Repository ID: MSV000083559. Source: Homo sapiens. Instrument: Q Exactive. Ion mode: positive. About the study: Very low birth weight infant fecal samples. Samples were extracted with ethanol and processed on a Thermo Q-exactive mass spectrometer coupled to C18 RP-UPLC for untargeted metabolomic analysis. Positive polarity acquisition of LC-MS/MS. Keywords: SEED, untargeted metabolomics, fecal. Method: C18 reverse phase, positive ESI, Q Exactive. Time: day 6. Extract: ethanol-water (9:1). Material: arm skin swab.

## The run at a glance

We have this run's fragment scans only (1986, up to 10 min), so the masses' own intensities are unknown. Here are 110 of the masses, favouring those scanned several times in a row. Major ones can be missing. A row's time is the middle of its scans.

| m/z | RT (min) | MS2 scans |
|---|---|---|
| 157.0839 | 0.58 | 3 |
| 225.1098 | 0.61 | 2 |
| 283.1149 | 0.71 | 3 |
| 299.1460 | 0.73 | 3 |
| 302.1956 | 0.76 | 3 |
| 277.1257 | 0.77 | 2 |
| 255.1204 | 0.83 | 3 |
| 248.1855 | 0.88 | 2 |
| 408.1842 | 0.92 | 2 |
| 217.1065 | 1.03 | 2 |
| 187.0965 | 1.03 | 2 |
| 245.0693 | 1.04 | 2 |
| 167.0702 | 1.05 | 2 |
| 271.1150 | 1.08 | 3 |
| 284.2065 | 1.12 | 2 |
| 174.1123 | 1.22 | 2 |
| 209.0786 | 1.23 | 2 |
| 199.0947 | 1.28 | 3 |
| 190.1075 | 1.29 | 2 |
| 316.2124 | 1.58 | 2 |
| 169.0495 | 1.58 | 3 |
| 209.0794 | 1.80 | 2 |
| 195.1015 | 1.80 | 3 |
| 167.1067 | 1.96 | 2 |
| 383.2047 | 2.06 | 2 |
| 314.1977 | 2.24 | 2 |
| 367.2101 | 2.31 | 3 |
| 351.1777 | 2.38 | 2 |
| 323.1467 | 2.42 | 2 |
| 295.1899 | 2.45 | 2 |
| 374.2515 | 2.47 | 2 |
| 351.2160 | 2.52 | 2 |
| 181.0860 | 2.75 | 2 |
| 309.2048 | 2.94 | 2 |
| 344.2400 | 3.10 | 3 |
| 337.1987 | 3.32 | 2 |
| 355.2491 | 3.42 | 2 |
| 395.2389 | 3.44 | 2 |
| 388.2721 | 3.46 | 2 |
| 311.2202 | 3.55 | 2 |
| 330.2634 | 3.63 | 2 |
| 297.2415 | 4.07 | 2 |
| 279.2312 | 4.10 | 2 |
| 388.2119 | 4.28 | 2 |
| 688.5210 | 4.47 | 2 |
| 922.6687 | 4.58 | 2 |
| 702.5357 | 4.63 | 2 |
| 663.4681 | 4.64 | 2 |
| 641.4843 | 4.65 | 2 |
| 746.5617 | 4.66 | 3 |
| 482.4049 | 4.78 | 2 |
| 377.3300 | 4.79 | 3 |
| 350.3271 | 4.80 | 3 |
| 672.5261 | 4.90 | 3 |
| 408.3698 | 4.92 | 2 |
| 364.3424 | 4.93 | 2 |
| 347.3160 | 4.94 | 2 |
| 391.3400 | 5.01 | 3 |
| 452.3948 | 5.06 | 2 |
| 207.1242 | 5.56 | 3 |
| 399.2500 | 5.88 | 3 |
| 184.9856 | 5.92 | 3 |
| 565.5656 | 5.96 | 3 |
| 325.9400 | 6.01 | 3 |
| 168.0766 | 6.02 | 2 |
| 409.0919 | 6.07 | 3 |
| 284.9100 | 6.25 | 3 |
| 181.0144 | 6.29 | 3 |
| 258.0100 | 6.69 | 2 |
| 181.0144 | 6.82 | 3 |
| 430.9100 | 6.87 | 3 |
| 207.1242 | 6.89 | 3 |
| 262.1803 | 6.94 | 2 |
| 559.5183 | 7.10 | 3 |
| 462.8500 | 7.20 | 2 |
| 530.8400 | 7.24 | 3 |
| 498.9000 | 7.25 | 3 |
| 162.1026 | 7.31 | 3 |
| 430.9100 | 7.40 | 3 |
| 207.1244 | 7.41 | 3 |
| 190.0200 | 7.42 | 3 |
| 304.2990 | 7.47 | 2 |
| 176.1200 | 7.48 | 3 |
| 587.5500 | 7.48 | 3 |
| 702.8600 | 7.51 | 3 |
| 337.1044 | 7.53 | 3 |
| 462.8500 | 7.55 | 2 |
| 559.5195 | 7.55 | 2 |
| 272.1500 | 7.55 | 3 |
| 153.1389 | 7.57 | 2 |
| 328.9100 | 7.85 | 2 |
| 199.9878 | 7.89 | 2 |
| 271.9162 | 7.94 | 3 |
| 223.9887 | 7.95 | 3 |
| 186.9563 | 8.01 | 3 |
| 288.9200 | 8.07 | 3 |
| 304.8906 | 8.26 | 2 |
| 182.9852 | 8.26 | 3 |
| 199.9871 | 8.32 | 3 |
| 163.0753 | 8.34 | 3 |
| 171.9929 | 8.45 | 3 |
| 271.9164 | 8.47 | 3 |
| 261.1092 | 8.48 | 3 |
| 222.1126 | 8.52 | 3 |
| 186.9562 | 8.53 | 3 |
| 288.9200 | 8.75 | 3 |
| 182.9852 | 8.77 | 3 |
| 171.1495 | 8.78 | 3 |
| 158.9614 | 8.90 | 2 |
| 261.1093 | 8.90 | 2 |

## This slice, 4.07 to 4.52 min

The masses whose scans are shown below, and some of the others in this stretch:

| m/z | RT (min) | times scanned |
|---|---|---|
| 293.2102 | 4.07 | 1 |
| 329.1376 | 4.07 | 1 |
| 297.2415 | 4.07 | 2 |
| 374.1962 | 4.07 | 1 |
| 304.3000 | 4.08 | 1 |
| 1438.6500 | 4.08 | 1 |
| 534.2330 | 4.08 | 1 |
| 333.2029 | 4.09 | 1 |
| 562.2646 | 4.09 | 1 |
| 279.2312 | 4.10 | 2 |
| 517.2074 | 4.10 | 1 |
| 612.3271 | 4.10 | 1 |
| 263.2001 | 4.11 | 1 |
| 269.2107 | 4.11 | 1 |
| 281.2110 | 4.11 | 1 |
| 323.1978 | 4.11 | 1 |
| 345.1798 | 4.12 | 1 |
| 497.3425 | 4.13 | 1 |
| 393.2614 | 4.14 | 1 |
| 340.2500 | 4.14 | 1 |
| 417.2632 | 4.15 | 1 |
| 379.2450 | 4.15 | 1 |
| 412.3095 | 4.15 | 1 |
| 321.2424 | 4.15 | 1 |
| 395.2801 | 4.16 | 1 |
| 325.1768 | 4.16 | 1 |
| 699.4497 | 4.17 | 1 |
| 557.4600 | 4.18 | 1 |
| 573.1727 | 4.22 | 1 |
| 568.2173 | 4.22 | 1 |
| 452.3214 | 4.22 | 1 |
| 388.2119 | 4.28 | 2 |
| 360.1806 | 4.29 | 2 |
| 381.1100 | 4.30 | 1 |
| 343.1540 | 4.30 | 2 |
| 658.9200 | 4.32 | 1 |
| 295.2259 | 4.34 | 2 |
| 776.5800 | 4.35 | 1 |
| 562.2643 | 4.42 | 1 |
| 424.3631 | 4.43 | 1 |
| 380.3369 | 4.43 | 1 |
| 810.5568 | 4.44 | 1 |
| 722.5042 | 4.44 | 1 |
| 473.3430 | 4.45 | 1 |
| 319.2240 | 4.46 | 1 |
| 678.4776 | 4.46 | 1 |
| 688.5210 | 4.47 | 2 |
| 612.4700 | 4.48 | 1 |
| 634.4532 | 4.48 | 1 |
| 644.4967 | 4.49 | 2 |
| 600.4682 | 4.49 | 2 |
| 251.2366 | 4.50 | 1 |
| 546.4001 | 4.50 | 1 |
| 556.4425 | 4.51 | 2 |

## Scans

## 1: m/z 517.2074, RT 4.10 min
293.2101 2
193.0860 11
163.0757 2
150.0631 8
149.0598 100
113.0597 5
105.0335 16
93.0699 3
Tentative composition C27H33O10+. Confidence 0.90.
Peaks: 105.0335 C7H5O+; 113.0597 C6H9O2+; 149.0598 C9H9O2+; 193.0860 C11H13O3+
Possible structures for C27H32O10 [M+H]+ (probability): O=C(CCCC(=O)OCCOCCOC(=O)c1ccccc1)OCCOCCOC(=O)c1ccccc1 (in silico) (15%); CC(C)(C(=O)OCCOCCOC(=O)c1ccccc1)C(=O)OCCOCCOC(=O)c1ccccc1 (in silico) (3%); other (82%)

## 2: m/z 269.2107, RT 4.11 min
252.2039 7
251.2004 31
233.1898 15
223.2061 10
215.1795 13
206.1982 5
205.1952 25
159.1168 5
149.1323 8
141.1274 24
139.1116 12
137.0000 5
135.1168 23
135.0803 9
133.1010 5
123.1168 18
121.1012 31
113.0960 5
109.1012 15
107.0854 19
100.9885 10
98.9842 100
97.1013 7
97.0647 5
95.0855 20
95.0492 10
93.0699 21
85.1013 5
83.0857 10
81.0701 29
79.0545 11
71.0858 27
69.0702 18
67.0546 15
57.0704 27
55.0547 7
Ion formula C16H29O3+; adduct and structure open. Confidence 0.98.
Peaks: 55.0547 C4H7+; 57.0704 C4H9+; 67.0546 C5H7+; 69.0702 C5H9+; 71.0858 C5H11+ loss of C11H18O3; 79.0545 C6H7+ loss of C10H22O3; 81.0701 C6H9+ loss of C10H20O3; 83.0857 C6H11+ loss of C10H18O3; 85.1013 C6H13+ loss of C10H16O3; 93.0699 C7H9+ loss of C9H20O3; 95.0492 C6H7O+ loss of C10H22O2; 95.0855 C7H11+ loss of C9H18O3; 97.0647 C6H9O+ loss of C10H20O2; 97.1013 C7H13+ loss of C9H16O3; 107.0854 C8H11+ loss of C8H18O3; 109.1012 C8H13+ loss of C8H16O3; 113.0960 C7H13O+ loss of C9H16O2; 121.1012 C9H13+ loss of C7H16O3; 123.1168 C9H15+ loss of C7H14O3; 133.1010 C10H13+; 135.0803 C9H11O+; 135.1168 C10H15+ loss of C6H14O3; 139.1116 C9H15O+ loss of C7H14O2; 141.1274 C9H17O+ loss of C7H12O2; 149.1323 C11H17+ loss of C5H12O3; 205.1952 C15H25+ loss of CH2O2 + H2O; 215.1795 C16H23+ loss of 3 H2O; 223.2061 C15H27O+ loss of CH2O2; 233.1898 C16H25O+ loss of 2 H2O; 251.2004 C16H27O2+ loss of H2O

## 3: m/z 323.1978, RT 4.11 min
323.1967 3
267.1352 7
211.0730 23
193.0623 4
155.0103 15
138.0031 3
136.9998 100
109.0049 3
[M+H]+ of C15H31O5P, probably butyl 3-dibutoxyphosphorylpropanoate, CCCCOC(=O)CCP(=O)(OCCCC)OCCCC. Confidence 0.73. Likely class: Organic phosphonic acids and derivatives.
Peaks: 136.9998 C3H6O4P+ loss of C12H26O; 155.0103 C3H8O5P+ loss of C12H24; 193.0623 C7H14O4P+ loss of C8H18O; 211.0730 C7H16O5P+ loss of C8H16; 267.1352 C11H24O5P+ loss of C4H8; 323.1967 C15H32O5P+ precursor
Possible structures for C15H31O5P [M+H]+ (probability): butyl 3-dibutoxyphosphorylpropanoate, CCCCOC(=O)CCP(=O)(OCCCC)OCCCC (73%); other (27%)

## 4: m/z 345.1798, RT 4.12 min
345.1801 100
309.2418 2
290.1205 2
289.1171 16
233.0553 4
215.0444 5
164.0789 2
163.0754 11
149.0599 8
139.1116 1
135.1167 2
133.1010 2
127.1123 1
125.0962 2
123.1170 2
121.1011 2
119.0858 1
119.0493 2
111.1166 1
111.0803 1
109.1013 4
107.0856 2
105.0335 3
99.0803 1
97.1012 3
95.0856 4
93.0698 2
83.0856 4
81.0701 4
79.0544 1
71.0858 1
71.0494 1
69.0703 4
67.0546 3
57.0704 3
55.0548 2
Elutes with scan 3, and together they fit one molecule, C15H31O5P, as [M+H]+ there and [M+Na]+ here. [M+Na]+ of C15H31O5P; best candidate, uncertain: butyl 3-dibutoxyphosphorylpropanoate, CCCCOC(=O)CCP(=O)(OCCCC)OCCCC. Confidence 0.67. Likely class: Organic phosphonic acids and derivatives. This ion alone may not settle the call.
Peaks: 55.0548 C4H7+; 57.0704 C4H9+; 67.0546 C5H7+; 69.0703 C5H9+; 71.0494 C4H7O+; 71.0858 C5H11+; 79.0544 C6H7+; 81.0701 C6H9+; 83.0856 C6H11+; 93.0698 C7H9+; 95.0856 C7H11+; 97.1012 C7H13+; 99.0803 C6H11O+; 105.0335 C7H5O+; 107.0856 C8H11+; 109.1013 C8H13+; 111.0803 C7H11O+; 111.1166 C8H15+; 119.0493 C8H7O+; 119.0858 C9H11+; 121.1011 C9H13+; 123.1170 C9H15+; 125.0962 C8H13O+; 127.1123 C8H15O+; 133.1010 C10H13+; 135.1167 C10H15+; 139.1116 C9H15O+; 149.0599 C9H9O2+; 163.0754 C10H11O2+; 215.0444 C7H13NaO4P+ loss of C8H18O; 233.0553 C7H15NaO5P+ loss of C8H16; 289.1171 C11H23NaO5P+ loss of C4H8; 345.1801 C15H31NaO5P+ precursor

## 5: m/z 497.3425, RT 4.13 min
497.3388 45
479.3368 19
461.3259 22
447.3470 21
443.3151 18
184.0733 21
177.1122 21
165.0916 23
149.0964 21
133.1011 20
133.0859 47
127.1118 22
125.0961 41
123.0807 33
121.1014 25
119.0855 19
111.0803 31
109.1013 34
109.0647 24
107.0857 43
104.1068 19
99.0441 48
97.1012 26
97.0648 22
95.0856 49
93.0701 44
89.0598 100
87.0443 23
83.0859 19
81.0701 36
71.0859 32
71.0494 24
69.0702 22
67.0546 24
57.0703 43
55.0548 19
Ion formula C24H51NO7P+; adduct and structure open. Confidence 0.97. Likely class: Glycerophospholipids. What was isolated is the M+1 isotope of that ion.

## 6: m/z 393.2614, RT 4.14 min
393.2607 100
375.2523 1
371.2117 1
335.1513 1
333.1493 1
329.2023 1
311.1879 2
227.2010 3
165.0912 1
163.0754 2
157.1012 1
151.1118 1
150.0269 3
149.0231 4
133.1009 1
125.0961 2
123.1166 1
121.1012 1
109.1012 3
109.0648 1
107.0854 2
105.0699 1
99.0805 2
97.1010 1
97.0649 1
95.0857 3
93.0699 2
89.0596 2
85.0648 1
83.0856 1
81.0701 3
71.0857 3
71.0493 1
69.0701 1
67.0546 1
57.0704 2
Likely formula C21H38O5 ([M+Na]+, ion C21H38NaO5+). Confidence 0.78.
Peaks: 57.0704 C4H9+; 67.0546 C5H7+; 69.0701 C5H9+; 71.0493 C4H7O+; 71.0857 C5H11+; 81.0701 C6H9+; 83.0856 C6H11+; 85.0648 C5H9O+; 93.0699 C7H9+; 95.0857 C7H11+; 97.0649 C6H9O+; 97.1010 C7H13+; 99.0805 C6H11O+; 105.0699 C8H9+; 107.0854 C8H11+; 109.0648 C7H9O+; 109.1012 C8H13+; 121.1012 C9H13+; 123.1166 C9H15+; 125.0961 C8H13O+; 133.1009 C10H13+; 151.1118 C10H15O+; 157.1012 C12H13+; 163.0754 C10H11O2+; 165.0912 C10H13O2+; 227.2010 C14H27O2+ loss of C7H11NaO3; 375.2523 C21H36NaO4+ loss of H2O; 393.2607 C21H38NaO5+ precursor

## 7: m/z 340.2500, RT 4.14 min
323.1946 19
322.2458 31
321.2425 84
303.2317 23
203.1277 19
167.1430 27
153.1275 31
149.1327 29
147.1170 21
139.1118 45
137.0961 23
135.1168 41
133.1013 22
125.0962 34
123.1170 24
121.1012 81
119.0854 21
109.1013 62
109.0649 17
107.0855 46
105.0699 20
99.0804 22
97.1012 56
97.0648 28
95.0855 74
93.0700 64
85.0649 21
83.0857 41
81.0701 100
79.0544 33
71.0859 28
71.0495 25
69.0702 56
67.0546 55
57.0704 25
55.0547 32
Tentative composition C19H34NO4+. Confidence 0.83.
Peaks: 55.0547 C4H7+; 57.0704 C4H9+; 67.0546 C5H7+; 69.0702 C5H9+; 71.0495 C4H7O+; 71.0859 C5H11+; 79.0544 C6H7+; 81.0701 C6H9+; 83.0857 C6H11+; 85.0649 C5H9O+; 93.0700 C7H9+; 95.0855 C7H11+; 97.0648 C6H9O+; 97.1012 C7H13+; 99.0804 C6H11O+; 105.0699 C8H9+; 107.0855 C8H11+; 109.0649 C7H9O+; 109.1013 C8H13+; 119.0854 C9H11+; 121.1012 C9H13+; 123.1170 C9H15+; 125.0962 C8H13O+; 133.1013 C10H13+; 135.1168 C10H15+; 137.0961 C9H13O+; 139.1118 C9H15O+; 147.1170 C11H15+ loss of C8H19NO4; 149.1327 C11H17+ loss of C8H17NO4; 153.1275 C10H17O+ loss of C9H17NO3; 167.1430 C11H19O+ loss of C8H15NO3; 203.1277 C10H19O4+ loss of C9H15N

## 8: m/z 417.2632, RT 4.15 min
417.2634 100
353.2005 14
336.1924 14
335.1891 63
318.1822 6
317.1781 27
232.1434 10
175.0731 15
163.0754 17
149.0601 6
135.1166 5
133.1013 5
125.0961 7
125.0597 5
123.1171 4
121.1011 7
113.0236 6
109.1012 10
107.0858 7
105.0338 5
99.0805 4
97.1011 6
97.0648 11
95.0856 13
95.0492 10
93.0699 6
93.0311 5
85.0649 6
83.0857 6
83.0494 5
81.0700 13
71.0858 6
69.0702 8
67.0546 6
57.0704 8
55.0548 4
Tentative composition C25H37O5+.

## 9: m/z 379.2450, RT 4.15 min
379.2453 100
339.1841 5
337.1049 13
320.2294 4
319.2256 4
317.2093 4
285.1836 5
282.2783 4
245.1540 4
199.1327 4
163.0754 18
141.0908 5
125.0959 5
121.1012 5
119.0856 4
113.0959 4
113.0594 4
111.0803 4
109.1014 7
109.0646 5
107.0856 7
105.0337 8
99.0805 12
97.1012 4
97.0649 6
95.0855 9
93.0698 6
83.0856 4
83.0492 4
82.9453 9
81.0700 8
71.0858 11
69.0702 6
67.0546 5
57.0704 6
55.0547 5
Tentative composition C22H35O5+. A better scan would help confirm this. Confidence 0.66.
Peaks: 55.0547 C4H7+; 57.0704 C4H9+; 67.0546 C5H7+; 69.0702 C5H9+; 71.0858 C5H11+; 81.0700 C6H9+; 83.0492 C5H7O+; 83.0856 C6H11+; 93.0698 C7H9+; 95.0855 C7H11+; 97.0649 C6H9O+; 97.1012 C7H13+; 99.0805 C6H11O+; 105.0337 C7H5O+; 107.0856 C8H11+; 109.0646 C7H9O+; 109.1014 C8H13+; 111.0803 C7H11O+; 113.0594 C6H9O2+; 113.0959 C7H13O+; 119.0856 C9H11+; 121.1012 C9H13+; 125.0959 C8H13O+; 141.0908 C8H13O2+; 163.0754 C10H11O2+; 199.1327 C11H19O3+ loss of C11H16O2; 245.1540 C16H21O2+ loss of C6H14O3; 285.1836 C19H25O2+; 317.2093 C20H29O3+ loss of C2H6O2; 319.2256 C20H31O3+ loss of C2H4O2; 379.2453 C22H35O5+ precursor

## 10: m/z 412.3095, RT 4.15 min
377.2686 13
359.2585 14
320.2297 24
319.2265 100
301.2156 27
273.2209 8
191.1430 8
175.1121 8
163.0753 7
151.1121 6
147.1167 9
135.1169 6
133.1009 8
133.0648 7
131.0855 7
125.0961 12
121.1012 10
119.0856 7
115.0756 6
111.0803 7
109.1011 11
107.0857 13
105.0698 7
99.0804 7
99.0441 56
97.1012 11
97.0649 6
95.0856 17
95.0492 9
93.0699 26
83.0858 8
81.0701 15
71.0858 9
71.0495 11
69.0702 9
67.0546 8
Tentative composition C23H42NO5+. Confidence 0.65.
Peaks: 67.0546 C5H7+; 69.0702 C5H9+; 71.0495 C4H7O+; 71.0858 C5H11+; 81.0701 C6H9+; 83.0858 C6H11+; 93.0699 C7H9+; 95.0492 C6H7O+; 95.0856 C7H11+; 97.0649 C6H9O+; 97.1012 C7H13+; 99.0441 C5H7O2+; 99.0804 C6H11O+; 105.0698 C8H9+; 107.0857 C8H11+; 109.1011 C8H13+; 111.0803 C7H11O+; 115.0756 C6H11O2+; 119.0856 C9H11+; 121.1012 C9H13+; 125.0961 C8H13O+; 131.0855 C10H11+; 133.0648 C9H9O+; 133.1009 C10H13+; 135.1169 C10H15+; 147.1167 C11H15+; 151.1121 C10H15O+; 163.0753 C10H11O2+; 175.1121 C12H15O+; 191.1430 C13H19O+; 301.2156 C20H29O2+; 319.2265 C20H31O3+; 359.2585 C23H35O3+ loss of 2 H2O + NH3; 377.2686 C23H37O4+ loss of H2O + NH3

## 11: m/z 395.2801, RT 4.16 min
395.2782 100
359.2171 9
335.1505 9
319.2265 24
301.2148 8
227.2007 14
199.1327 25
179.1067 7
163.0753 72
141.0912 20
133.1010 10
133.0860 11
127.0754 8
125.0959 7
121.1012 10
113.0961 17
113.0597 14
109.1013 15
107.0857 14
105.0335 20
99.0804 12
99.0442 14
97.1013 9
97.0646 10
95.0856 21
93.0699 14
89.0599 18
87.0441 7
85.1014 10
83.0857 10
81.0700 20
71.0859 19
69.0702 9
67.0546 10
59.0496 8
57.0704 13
Tentative composition C23H39O5+. A better scan would help confirm this. Confidence 0.81.
Peaks: 57.0704 C4H9+; 59.0496 C3H7O+; 67.0546 C5H7+; 69.0702 C5H9+; 71.0859 C5H11+; 81.0700 C6H9+; 83.0857 C6H11+; 85.1014 C6H13+; 87.0441 C4H7O2+; 93.0699 C7H9+; 95.0856 C7H11+; 97.0646 C6H9O+; 97.1013 C7H13+; 99.0442 C5H7O2+; 99.0804 C6H11O+; 105.0335 C7H5O+; 107.0857 C8H11+; 109.1013 C8H13+; 113.0597 C6H9O2+; 113.0961 C7H13O+; 121.1012 C9H13+; 125.0959 C8H13O+; 127.0754 C7H11O2+; 133.1010 C10H13+; 141.0912 C8H13O2+; 163.0753 C10H11O2+; 179.1067 C11H15O2+; 199.1327 C11H19O3+ loss of C12H20O2; 227.2007 C14H27O2+ loss of C9H12O3; 301.2148 C20H29O2+; 319.2265 C20H31O3+ loss of C3H8O2; 395.2782 C23H39O5+ precursor

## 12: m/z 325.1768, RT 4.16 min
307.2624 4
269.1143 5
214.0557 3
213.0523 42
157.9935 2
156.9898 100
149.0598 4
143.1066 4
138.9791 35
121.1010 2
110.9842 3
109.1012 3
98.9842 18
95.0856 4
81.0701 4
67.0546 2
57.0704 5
Likely formula C14H29O6P ([M+H]+, ion C14H30O6P+). Confidence 0.90. Likely class: Organic phosphonic acids and derivatives.
Peaks: 57.0704 C4H9+; 81.0701 C6H9+; 95.0856 C7H11+; 98.9842 H4O4P+; 138.9791 C2H4O5P+ loss of C12H26O; 149.0598 C9H9O2+; 156.9898 C2H6O6P+ loss of C12H24; 213.0523 C6H14O6P+ loss of C8H16; 269.1143 C10H22O6P+ loss of C4H8

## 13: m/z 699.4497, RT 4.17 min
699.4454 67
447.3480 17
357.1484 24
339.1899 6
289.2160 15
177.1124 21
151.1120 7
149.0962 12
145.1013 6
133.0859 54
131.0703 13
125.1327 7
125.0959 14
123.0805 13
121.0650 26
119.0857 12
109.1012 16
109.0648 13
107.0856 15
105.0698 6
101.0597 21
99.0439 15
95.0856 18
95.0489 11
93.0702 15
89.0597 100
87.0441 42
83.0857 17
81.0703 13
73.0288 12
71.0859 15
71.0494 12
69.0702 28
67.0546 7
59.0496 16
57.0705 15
Fragments with one fitting formula: 145.1013 C11H13+, 125.1327 C9H17+, 119.0857 C9H11+, 109.1012 C8H13+, 107.0856 C8H11+, 105.0698 C8H9+, 95.0856 C7H11+, 93.0702 C7H9+, 89.0597 C4H9O2+, 87.0441 C4H7O2+, 83.0857 C6H11+, 81.0703 C6H9+, 73.0288 C3H5O2+, 71.0859 C5H11+, 69.0702 C5H9+, 67.0546 C5H7+, 59.0496 C3H7O+, 57.0705 C4H9+. Possible markers: 89.0597 (polyethylene glycol unit).

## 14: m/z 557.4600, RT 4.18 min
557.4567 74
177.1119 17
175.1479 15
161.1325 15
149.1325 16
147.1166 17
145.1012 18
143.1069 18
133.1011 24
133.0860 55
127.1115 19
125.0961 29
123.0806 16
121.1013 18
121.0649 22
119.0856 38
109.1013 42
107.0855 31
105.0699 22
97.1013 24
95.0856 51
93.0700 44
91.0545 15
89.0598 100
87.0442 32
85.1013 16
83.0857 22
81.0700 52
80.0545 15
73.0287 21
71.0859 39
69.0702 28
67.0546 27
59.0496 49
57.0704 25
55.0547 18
Tentative composition C36H61O4+. A better scan would help confirm this. Confidence 0.81.
Peaks: 55.0547 C4H7+; 57.0704 C4H9+; 59.0496 C3H7O+; 67.0546 C5H7+; 69.0702 C5H9+; 71.0859 C5H11+; 73.0287 C3H5O2+; 81.0700 C6H9+; 83.0857 C6H11+; 85.1013 C6H13+; 87.0442 C4H7O2+; 91.0545 C7H7+; 93.0700 C7H9+; 95.0856 C7H11+; 97.1013 C7H13+; 105.0699 C8H9+; 107.0855 C8H11+; 109.1013 C8H13+; 119.0856 C9H11+; 121.0649 C8H9O+; 121.1013 C9H13+; 123.0806 C8H11O+; 125.0961 C8H13O+; 127.1115 C8H15O+; 133.1011 C10H13+; 143.1069 C8H15O2+; 145.1012 C11H13+; 147.1166 C11H15+; 149.1325 C11H17+; 161.1325 C12H17+; 175.1479 C13H19+; 557.4567 C36H61O4+ precursor

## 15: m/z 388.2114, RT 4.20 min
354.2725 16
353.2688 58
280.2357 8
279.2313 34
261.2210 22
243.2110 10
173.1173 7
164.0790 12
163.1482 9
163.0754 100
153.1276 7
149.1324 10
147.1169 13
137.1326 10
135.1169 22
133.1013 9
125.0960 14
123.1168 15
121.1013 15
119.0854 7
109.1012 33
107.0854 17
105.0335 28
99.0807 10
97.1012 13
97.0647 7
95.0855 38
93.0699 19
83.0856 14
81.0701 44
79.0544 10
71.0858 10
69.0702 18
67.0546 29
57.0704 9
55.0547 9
Ion formula C22H30NO5+; adduct and structure open. A better scan would help confirm this. Confidence 0.96.
Peaks: 55.0547 C4H7+; 57.0704 C4H9+; 67.0546 C5H7+; 69.0702 C5H9+; 71.0858 C5H11+; 79.0544 C6H7+; 81.0701 C6H9+; 83.0856 C6H11+; 93.0699 C7H9+; 95.0855 C7H11+; 97.0647 C6H9O+; 97.1012 C7H13+; 99.0807 C6H11O+; 105.0335 C7H5O+; 107.0854 C8H11+; 109.1012 C8H13+; 119.0854 C9H11+; 121.1013 C9H13+; 123.1168 C9H15+; 125.0960 C8H13O+; 133.1013 C10H13+; 135.1169 C10H15+; 137.1326 C10H17+; 147.1169 C11H15+; 149.1324 C11H17+; 153.1276 C10H17O+; 163.0754 C10H11O2+; 163.1482 C12H19+; 173.1173 C9H17O3+; 243.2110 C18H27+ loss of C4H3NO5

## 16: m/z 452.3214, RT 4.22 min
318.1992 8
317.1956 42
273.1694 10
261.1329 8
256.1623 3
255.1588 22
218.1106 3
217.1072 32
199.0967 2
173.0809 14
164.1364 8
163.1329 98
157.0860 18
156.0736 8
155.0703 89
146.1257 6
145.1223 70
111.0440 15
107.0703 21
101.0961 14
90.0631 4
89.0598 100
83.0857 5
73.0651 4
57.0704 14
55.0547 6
[M+NH4]+ of C22H42O8, probably Bis[2-(2-butoxyethoxy)ethyl] hexandioate, CCCCOCCOCCOC(=O)CCCCC(=O)OCCOCCOCCCC. Confidence 0.71.
Peaks: 55.0547 C4H7+; 57.0704 C4H9+; 83.0857 C6H11+; 89.0598 C4H9O2+; 101.0961 C6H13O+; 107.0703 C4H11O3+; 111.0440 C6H7O2+; 145.1223 C8H17O2+; 155.0703 C8H11O3+; 157.0860 C8H13O3+; 163.1329 C8H19O3+; 173.0809 C8H13O4+; 217.1072 C10H17O5+
Possible structures for C22H42O8 [M+NH4]+ (probability): Bis[2-(2-butoxyethoxy)ethyl] hexandioate, CCCCOCCOCCOC(=O)CCCCC(=O)OCCOCCOCCCC (71%); bis[2-(2-butoxyethoxy)ethyl] 2-propylpropanedioate, CCCCOCCOCCOC(=O)C(CCC)C(=O)OCCOCCOCCCC (3%); other (26%)

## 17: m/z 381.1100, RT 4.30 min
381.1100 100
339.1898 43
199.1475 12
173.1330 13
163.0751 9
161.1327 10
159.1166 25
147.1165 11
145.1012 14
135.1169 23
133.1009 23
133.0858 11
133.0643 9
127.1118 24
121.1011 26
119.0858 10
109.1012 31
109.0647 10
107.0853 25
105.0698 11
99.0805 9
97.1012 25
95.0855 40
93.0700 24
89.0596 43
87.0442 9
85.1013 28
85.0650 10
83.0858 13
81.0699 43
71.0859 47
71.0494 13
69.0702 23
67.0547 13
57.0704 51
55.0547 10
Fragments with one fitting formula: 173.1330 C13H17+, 161.1327 C12H17+, 159.1166 C12H15+, 147.1165 C11H15+, 145.1012 C11H13+, 135.1169 C10H15+, 133.1009 C10H13+, 121.1011 C9H13+, 119.0858 C9H11+, 109.1012 C8H13+, 107.0853 C8H11+, 105.0698 C8H9+, 97.1012 C7H13+, 95.0855 C7H11+, 93.0700 C7H9+, 89.0596 C4H9O2+, 87.0442 C4H7O2+, 85.1013 C6H13+, 83.0858 C6H11+, 81.0699 C6H9+, 71.0859 C5H11+, 69.0702 C5H9+, 67.0547 C5H7+, 57.0704 C4H9+, 55.0547 C4H7+. Possible markers: 89.0596 (polyethylene glycol unit).

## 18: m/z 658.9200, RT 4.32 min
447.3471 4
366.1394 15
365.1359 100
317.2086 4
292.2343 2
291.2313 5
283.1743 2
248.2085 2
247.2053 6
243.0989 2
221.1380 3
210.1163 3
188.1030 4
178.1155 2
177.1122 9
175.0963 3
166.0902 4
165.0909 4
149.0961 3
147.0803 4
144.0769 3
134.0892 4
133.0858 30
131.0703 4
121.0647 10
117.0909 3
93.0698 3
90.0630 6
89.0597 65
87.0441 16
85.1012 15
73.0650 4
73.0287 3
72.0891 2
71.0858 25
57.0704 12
Fragments with one fitting formula: 89.0597 C4H9O2+, 87.0441 C4H7O2+, 85.1012 C6H13+, 71.0858 C5H11+, 57.0704 C4H9+. Possible markers: 89.0597 (polyethylene glycol unit).

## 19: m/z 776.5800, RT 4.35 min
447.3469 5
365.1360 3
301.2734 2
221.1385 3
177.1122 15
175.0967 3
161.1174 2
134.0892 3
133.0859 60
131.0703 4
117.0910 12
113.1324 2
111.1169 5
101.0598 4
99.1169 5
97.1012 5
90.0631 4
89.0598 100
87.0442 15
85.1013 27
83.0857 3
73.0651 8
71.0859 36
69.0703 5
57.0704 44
Likely formula C38H78O14 ([M+NH4]+, ion C38H82NO14+). Confidence 0.85. Likely class: Organooxygen compounds.
Peaks: 57.0704 C4H9+; 69.0703 C5H9+; 71.0859 C5H11+; 73.0651 C4H9O+; 85.1013 C6H13+; 87.0442 C4H7O2+; 89.0598 C4H9O2+; 97.1012 C7H13+; 99.1169 C7H15+; 101.0598 C5H9O2+; 111.1169 C8H15+; 117.0910 C6H13O2+; 131.0703 C6H11O3+; 133.0859 C6H13O3+; 177.1122 C8H17O4+

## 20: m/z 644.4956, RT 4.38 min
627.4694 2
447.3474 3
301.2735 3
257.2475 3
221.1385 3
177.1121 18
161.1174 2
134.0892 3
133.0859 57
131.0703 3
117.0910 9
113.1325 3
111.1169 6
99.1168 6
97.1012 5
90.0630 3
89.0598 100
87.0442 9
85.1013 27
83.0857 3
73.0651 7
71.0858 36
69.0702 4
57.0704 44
Tentatively CCCCCCCCCCCCOCCOCCOCCOCCOCCOCCOCCOCCOCCOCCO or a related isomer (C32H66O11, [M+NH4]+). Confidence 0.54.
Peaks: 57.0704 C4H9+; 69.0702 C5H9+; 71.0858 C5H11+; 73.0651 C4H9O+; 85.1013 C6H13+; 87.0442 C4H7O2+; 89.0598 C4H9O2+; 97.1012 C7H13+; 99.1168 C7H15+; 111.1169 C8H15+; 117.0910 C6H13O2+; 133.0859 C6H13O3+; 177.1121 C8H17O4+

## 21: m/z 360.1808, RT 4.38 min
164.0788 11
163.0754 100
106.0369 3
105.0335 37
[M+NH4]+ of C20H22O5; best candidate, uncertain: Di(propylene glycol) dibenzoate, CC(COCC(C)OC(=O)c1ccccc1)OC(=O)c1ccccc1. Confidence 0.63. Likely class: Benzene and substituted derivatives.
Peaks: 105.0335 C7H5O+; 163.0754 C10H11O2+ loss of C10H15NO3
Possible structures for C20H22O5 [M+NH4]+ (probability): Di(propylene glycol) dibenzoate, CC(COCC(C)OC(=O)c1ccccc1)OC(=O)c1ccccc1 (63%); 2-(2-benzoyloxypropoxy)propyl benzoate, CC(COC(=O)c1ccccc1)OCC(C)OC(=O)c1ccccc1 (14%); 2-(1-benzoyloxypropan-2-yloxy)propyl benzoate, CC(COC(=O)c1ccccc1)OC(C)COC(=O)c1ccccc1 (6%); 3-(3-benzoyloxypropoxy)propyl benzoate, O=C(OCCCOCCCOC(=O)c1ccccc1)c1ccccc1 (4%); other (13%)

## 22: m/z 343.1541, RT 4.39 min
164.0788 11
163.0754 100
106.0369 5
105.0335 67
[M+H]+ of C20H22O5; best candidate, uncertain: Di(propylene glycol) dibenzoate, CC(COCC(C)OC(=O)c1ccccc1)OC(=O)c1ccccc1. Confidence 0.61. Likely class: Benzene and substituted derivatives.
Peaks: 105.0335 C7H5O+; 163.0754 C10H11O2+ loss of C10H12O3
Possible structures for C20H22O5 [M+H]+ (probability): Di(propylene glycol) dibenzoate, CC(COCC(C)OC(=O)c1ccccc1)OC(=O)c1ccccc1 (61%); 2-(2-benzoyloxypropoxy)propyl benzoate, CC(COC(=O)c1ccccc1)OCC(C)OC(=O)c1ccccc1 (11%); 3-(3-benzoyloxypropoxy)propyl benzoate, O=C(OCCCOCCCOC(=O)c1ccccc1)c1ccccc1 (10%); 2-(1-benzoyloxypropan-2-yloxy)propyl benzoate, CC(COC(=O)c1ccccc1)OC(C)COC(=O)c1ccccc1 (9%); other (9%)

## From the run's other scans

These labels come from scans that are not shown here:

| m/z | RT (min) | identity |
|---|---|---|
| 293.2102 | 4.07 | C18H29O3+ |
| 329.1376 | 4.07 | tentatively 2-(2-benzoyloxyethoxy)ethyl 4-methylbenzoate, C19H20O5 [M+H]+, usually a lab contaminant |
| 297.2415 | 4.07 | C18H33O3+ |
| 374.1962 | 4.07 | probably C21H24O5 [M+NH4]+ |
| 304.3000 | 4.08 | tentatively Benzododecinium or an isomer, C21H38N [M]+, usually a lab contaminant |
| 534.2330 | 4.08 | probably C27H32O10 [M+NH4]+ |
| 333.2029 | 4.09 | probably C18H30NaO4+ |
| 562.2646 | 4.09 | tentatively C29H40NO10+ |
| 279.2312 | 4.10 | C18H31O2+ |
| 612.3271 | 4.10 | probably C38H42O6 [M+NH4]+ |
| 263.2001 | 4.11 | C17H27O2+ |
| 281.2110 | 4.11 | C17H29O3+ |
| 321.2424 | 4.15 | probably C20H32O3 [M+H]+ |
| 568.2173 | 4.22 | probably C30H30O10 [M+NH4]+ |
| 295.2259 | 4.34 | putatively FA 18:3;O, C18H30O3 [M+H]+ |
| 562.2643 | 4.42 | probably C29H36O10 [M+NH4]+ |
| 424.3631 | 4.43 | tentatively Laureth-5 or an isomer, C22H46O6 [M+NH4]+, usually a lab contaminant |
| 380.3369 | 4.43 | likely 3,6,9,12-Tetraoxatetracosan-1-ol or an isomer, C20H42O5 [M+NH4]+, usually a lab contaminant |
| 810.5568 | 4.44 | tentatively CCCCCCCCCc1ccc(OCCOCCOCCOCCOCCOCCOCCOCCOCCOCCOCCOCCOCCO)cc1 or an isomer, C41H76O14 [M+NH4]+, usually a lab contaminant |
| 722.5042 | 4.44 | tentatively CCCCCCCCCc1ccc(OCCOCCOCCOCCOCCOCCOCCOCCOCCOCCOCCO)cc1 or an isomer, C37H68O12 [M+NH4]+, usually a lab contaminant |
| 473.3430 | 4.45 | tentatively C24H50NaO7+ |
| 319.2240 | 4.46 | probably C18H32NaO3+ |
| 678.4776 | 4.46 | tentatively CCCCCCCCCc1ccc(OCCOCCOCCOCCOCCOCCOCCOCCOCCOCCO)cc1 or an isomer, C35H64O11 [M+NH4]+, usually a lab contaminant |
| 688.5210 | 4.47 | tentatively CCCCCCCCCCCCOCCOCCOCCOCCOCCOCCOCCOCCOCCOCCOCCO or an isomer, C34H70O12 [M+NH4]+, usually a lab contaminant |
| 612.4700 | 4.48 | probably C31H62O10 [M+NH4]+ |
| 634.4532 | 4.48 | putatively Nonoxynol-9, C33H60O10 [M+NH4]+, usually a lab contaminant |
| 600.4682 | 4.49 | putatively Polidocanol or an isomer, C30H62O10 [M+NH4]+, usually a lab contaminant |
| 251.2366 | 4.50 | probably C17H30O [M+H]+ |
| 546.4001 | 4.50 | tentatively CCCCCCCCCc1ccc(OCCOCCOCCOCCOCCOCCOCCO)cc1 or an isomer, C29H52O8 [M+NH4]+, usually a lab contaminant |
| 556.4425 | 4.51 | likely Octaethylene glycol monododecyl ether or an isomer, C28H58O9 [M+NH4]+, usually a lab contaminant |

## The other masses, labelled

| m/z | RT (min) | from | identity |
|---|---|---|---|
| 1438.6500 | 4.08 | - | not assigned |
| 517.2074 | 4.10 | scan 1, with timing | probably [M+H]+ of the molecule that gives 534.2330 (C27H32O10) |
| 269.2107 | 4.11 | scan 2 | C16H29O3+ |
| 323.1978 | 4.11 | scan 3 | likely butyl 3-dibutoxyphosphorylpropanoate, C15H31O5P [M+H]+, usually a lab contaminant |
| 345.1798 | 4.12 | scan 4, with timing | probably [M+Na]+ of the molecule that gives 323.1978 (likely butyl 3-dibutoxyphosphorylpropanoate), usually a lab contaminant |
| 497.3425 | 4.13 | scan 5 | perhaps an isotope peak of C24H51NO7P+ |
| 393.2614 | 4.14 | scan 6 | probably C21H38O5 [M+Na]+ |
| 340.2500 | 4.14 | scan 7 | tentatively C19H34NO4+ |
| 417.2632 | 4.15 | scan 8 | tentatively C25H37O5+ |
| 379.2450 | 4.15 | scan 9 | tentatively C22H35O5+ |
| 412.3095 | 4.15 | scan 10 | tentatively C23H42NO5+ |
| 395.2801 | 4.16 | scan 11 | tentatively C23H39O5+ |
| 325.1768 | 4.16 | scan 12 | probably C14H29O6P [M+H]+ |
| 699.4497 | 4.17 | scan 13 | not assigned |
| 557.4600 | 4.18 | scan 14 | tentatively C36H61O4+ |
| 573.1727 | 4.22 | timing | probably [M+Na]+ of the molecule that gives 568.2173 (C30H30O10) |
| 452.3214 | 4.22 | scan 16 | likely Bis[2-(2-butoxyethoxy)ethyl] hexandioate, C22H42O8 [M+NH4]+, usually a lab contaminant |
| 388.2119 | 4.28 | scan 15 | probably C22H30NO5+ |
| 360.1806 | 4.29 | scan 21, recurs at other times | tentatively Di(propylene glycol) dibenzoate, C20H22O5 [M+NH4]+, usually a lab contaminant (perhaps background, or a peak's tail) |
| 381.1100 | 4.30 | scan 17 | not assigned |
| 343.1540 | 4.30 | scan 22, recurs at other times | tentatively Di(propylene glycol) dibenzoate, C20H22O5 [M+H]+, usually a lab contaminant (perhaps background, or a peak's tail) |
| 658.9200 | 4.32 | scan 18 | not assigned |
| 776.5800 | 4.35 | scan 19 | probably C38H78O14 [M+NH4]+, in a PEG-type series, so probably a contaminant |
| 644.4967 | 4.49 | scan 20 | tentatively CCCCCCCCCCCCOCCOCCOCCOCCOCCOCCOCCOCCOCCOCCO or an isomer, C32H66O11 [M+NH4]+, usually a lab contaminant |

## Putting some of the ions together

- At 4.08 min, 2 masses probably come from one molecule, C27H32O10: 534.2330 [M+NH4]+ and 517.2074 [M+H]+.
- At 4.11 min, 2 masses probably come from one molecule, likely butyl 3-dibutoxyphosphorylpropanoate (C15H31O5P), usually a lab contaminant: 323.1978 [M+H]+ and 345.1798 [M+Na]+.
- At 4.22 min, 2 masses probably come from one molecule, C30H30O10: 568.2173 [M+NH4]+ and 573.1727 [M+Na]+.